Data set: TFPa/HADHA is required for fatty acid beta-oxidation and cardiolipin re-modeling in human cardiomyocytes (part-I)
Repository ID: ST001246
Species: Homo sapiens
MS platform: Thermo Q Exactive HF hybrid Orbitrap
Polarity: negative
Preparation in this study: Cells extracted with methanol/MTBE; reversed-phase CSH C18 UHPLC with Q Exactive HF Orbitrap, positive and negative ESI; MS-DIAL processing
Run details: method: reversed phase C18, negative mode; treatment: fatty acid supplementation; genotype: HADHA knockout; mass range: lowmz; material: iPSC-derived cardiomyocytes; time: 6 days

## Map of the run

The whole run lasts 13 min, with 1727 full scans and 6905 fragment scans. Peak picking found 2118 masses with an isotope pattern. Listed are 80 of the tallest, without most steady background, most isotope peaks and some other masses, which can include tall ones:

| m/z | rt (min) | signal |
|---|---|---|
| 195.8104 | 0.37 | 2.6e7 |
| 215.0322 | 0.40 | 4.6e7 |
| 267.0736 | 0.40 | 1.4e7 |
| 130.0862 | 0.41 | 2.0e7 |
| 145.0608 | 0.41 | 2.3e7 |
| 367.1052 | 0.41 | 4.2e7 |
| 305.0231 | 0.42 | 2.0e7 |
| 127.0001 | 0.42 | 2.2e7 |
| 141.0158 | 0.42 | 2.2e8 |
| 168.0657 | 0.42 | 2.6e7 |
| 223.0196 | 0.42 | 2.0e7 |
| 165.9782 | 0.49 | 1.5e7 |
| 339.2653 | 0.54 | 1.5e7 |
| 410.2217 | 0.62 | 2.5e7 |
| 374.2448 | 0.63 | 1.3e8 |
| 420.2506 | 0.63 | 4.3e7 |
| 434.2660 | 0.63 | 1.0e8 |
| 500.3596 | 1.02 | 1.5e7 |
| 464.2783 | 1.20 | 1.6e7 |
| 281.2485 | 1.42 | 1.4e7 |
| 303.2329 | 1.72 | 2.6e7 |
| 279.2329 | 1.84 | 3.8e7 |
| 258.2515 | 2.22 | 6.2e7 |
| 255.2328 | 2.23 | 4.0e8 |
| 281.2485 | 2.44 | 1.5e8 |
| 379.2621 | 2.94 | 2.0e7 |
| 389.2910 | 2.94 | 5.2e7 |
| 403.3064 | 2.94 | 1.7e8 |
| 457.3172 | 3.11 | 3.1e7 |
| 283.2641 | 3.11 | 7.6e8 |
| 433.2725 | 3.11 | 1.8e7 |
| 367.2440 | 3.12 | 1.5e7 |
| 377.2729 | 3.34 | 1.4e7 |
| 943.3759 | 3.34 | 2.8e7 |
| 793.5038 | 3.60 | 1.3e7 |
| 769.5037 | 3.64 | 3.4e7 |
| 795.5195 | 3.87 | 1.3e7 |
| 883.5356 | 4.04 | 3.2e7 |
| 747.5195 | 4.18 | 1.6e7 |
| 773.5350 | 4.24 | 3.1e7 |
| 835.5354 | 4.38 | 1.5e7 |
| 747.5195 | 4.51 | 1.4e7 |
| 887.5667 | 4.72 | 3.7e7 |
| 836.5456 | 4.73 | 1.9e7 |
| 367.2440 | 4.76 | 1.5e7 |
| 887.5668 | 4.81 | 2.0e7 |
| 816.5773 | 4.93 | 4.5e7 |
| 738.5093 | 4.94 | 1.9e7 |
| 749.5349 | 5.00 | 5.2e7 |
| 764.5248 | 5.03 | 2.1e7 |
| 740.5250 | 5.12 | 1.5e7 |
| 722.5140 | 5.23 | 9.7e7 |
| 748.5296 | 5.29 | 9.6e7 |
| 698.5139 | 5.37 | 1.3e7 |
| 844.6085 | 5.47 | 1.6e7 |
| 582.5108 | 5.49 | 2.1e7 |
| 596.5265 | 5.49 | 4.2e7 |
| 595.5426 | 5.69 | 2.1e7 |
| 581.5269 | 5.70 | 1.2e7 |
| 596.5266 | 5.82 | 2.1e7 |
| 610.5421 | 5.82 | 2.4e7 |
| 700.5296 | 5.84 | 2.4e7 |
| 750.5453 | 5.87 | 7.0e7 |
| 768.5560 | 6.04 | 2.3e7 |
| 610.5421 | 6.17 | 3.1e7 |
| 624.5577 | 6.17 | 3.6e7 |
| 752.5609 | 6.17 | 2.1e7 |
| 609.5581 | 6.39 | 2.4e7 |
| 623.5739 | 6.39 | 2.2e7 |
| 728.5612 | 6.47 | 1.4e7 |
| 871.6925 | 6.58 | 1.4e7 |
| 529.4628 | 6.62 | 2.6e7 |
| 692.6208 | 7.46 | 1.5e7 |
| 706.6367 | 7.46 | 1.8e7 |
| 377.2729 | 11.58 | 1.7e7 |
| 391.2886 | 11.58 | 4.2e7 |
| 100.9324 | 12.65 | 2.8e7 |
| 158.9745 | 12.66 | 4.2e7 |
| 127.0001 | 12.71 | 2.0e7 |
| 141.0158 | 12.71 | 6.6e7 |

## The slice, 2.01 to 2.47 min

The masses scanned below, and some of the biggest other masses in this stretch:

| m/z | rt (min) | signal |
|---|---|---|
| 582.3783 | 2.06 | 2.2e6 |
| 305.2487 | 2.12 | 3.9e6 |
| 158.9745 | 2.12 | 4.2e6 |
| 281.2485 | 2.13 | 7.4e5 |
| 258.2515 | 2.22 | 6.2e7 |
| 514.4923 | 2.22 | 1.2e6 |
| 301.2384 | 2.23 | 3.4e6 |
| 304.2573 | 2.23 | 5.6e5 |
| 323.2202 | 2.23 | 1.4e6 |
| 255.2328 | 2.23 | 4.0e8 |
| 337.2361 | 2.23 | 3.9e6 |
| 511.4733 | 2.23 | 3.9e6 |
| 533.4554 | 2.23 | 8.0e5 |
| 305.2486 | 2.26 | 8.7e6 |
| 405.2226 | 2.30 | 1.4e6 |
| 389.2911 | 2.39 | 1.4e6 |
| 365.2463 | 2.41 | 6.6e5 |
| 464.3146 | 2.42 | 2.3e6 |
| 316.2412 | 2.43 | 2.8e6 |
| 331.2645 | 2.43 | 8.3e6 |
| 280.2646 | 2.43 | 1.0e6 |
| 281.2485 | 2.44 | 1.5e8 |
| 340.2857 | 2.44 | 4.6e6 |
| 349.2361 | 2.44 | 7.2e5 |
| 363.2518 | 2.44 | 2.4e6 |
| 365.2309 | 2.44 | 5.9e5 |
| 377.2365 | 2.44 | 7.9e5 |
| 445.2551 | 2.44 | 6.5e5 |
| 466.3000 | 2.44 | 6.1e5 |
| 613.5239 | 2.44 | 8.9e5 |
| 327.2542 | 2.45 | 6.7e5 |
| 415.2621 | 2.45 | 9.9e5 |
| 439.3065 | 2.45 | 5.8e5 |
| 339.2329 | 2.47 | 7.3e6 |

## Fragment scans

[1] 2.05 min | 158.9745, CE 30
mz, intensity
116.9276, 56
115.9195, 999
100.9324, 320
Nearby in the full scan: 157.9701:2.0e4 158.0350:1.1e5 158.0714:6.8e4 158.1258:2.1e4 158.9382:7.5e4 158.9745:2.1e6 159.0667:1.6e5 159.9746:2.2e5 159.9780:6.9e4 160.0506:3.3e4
Reads as inorganic or metal-containing ion.

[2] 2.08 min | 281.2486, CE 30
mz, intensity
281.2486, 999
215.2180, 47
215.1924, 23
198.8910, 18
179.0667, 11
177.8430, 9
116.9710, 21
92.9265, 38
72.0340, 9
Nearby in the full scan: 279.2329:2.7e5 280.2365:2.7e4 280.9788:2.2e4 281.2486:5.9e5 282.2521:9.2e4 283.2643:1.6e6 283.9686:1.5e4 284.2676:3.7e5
Composition C18H33O2-; not identified further. A better scan would help confirm this.

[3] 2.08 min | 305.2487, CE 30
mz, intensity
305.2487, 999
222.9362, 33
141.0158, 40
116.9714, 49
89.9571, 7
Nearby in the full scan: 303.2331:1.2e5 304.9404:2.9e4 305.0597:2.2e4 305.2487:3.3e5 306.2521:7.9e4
Composition C20H33O2-; not identified further. A better scan would help confirm this.

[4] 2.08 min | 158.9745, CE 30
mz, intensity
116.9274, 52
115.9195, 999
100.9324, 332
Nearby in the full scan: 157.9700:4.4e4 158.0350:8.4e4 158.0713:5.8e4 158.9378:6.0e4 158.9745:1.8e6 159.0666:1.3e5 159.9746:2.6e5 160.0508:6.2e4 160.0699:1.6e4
Reads as inorganic or metal-containing ion.

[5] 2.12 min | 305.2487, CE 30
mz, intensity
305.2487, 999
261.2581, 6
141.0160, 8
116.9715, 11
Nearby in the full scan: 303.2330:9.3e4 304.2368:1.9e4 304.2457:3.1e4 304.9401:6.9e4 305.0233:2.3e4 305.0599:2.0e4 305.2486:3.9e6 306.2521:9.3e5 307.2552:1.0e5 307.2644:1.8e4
Composition C20H33O2-; not identified further. A better scan would help confirm this.

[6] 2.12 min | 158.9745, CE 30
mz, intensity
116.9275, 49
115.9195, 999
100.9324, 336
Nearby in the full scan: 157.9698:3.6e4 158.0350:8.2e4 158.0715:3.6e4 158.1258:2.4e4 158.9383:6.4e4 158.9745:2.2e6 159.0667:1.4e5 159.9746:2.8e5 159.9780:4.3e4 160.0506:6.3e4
Reads as inorganic or metal-containing ion.

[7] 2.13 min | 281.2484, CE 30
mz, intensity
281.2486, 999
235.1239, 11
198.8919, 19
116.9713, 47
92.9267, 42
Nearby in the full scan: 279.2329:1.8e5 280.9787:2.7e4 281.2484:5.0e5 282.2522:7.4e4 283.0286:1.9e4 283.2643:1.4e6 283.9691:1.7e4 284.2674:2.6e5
Best ion formula, uncertain: C18H33O2-.

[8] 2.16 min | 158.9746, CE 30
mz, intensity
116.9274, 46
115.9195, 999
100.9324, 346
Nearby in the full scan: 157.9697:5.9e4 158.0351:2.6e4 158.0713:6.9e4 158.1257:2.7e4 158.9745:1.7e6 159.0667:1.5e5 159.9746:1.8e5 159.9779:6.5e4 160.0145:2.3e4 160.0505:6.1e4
Reads as inorganic or metal-containing ion.

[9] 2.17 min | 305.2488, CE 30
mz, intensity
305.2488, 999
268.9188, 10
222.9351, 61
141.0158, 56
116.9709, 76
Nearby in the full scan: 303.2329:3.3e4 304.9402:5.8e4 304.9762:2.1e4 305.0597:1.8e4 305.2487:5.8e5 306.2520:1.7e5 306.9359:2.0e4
Composition C20H33O2-; not identified further. A better scan would help confirm this.

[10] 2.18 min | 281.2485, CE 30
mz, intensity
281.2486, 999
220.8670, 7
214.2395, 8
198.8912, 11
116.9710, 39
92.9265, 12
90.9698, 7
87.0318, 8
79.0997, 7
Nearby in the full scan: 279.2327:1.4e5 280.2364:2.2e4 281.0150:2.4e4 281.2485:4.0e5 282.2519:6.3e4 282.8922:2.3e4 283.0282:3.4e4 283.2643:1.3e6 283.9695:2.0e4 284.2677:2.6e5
Composition C18H33O2-; not identified further. A better scan would help confirm this.

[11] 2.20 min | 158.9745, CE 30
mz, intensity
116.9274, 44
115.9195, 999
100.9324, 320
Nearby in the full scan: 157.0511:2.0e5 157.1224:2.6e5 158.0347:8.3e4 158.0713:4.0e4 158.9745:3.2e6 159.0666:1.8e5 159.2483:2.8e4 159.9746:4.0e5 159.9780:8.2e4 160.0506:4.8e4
Reads as inorganic or metal-containing ion.

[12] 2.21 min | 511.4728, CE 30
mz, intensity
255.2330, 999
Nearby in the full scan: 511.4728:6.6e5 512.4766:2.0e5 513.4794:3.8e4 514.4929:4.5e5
Best ion formula, uncertain: C32H63O4-.
Assigned peaks: m/z 255.2330 C16H31O2-

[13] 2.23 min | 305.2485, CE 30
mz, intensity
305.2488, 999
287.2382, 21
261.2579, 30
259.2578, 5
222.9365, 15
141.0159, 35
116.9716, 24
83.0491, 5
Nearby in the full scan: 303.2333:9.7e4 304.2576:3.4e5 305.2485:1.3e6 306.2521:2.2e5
Composition C20H33O2-; not identified further.

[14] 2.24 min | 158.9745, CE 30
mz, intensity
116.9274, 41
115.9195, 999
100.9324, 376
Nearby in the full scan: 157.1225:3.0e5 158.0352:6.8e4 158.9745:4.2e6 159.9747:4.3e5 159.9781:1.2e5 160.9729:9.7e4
Reads as inorganic or metal-containing ion.

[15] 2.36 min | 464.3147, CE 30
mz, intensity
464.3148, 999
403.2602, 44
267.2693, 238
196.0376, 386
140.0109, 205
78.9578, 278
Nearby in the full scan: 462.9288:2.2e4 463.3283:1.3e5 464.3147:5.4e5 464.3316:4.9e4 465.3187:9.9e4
Composition C23H47NO6P-; not identified further. Class: Glycerophospholipids.
Assigned peaks: m/z 140.0109 C2H7NO4P-; m/z 196.0376 C5H11NO5P-; m/z 267.2693 C18H35O-; m/z 464.3148 C23H47NO6P- precursor

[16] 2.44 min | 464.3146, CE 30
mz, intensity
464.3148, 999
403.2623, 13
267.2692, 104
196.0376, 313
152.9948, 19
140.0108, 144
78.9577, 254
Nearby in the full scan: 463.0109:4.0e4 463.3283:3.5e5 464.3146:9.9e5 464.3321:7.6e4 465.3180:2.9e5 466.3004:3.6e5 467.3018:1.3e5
Composition C23H47NO6P-; not identified further.
Assigned peaks: m/z 140.0108 C2H7NO4P-; m/z 196.0376 C5H11NO5P-; m/z 267.2692 C18H35O-; m/z 403.2623 C21H40O5P- (loss of C2H7NO); m/z 464.3148 C23H47NO6P- precursor

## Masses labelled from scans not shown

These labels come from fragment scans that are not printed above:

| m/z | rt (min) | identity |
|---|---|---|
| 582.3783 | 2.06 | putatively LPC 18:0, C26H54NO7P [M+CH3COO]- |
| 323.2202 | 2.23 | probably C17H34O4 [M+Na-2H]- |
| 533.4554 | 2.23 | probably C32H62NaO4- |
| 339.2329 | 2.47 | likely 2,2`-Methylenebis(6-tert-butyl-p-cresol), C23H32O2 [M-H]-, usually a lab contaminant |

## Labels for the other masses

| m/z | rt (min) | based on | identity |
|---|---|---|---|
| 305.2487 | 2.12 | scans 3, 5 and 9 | probably C20H33O2- |
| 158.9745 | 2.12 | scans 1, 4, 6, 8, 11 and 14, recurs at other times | probably an inorganic or metal-containing ion (perhaps background, or a peak's tail) |
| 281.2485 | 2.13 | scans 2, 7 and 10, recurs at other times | probably C18H33O2- (perhaps background, or a peak's tail) |
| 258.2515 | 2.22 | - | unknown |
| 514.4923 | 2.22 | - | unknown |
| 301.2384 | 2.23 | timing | probably [M-H]- of the molecule that gives 323.2202 (C17H34O4) |
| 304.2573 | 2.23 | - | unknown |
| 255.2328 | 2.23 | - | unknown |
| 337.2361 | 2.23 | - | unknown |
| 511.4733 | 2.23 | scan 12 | tentatively C32H63O4- |
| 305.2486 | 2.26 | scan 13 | probably C20H33O2- |
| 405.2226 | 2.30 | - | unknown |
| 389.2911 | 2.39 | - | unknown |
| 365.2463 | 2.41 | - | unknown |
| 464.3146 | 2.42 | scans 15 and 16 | C23H47NO6P- |
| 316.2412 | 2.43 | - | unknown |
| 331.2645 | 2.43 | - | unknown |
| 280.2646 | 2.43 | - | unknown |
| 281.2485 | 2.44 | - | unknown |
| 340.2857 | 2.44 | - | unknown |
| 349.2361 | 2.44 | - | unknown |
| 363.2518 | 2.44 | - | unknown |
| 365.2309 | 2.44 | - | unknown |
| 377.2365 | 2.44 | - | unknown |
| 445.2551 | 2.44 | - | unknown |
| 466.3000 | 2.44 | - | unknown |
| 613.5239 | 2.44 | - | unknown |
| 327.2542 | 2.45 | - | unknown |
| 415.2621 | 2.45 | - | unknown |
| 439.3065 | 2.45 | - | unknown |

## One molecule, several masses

- At 2.23 min, 2 masses probably come from one molecule, C17H34O4: 323.2202 [M+Na-2H]- and 301.2384 [M-H]-.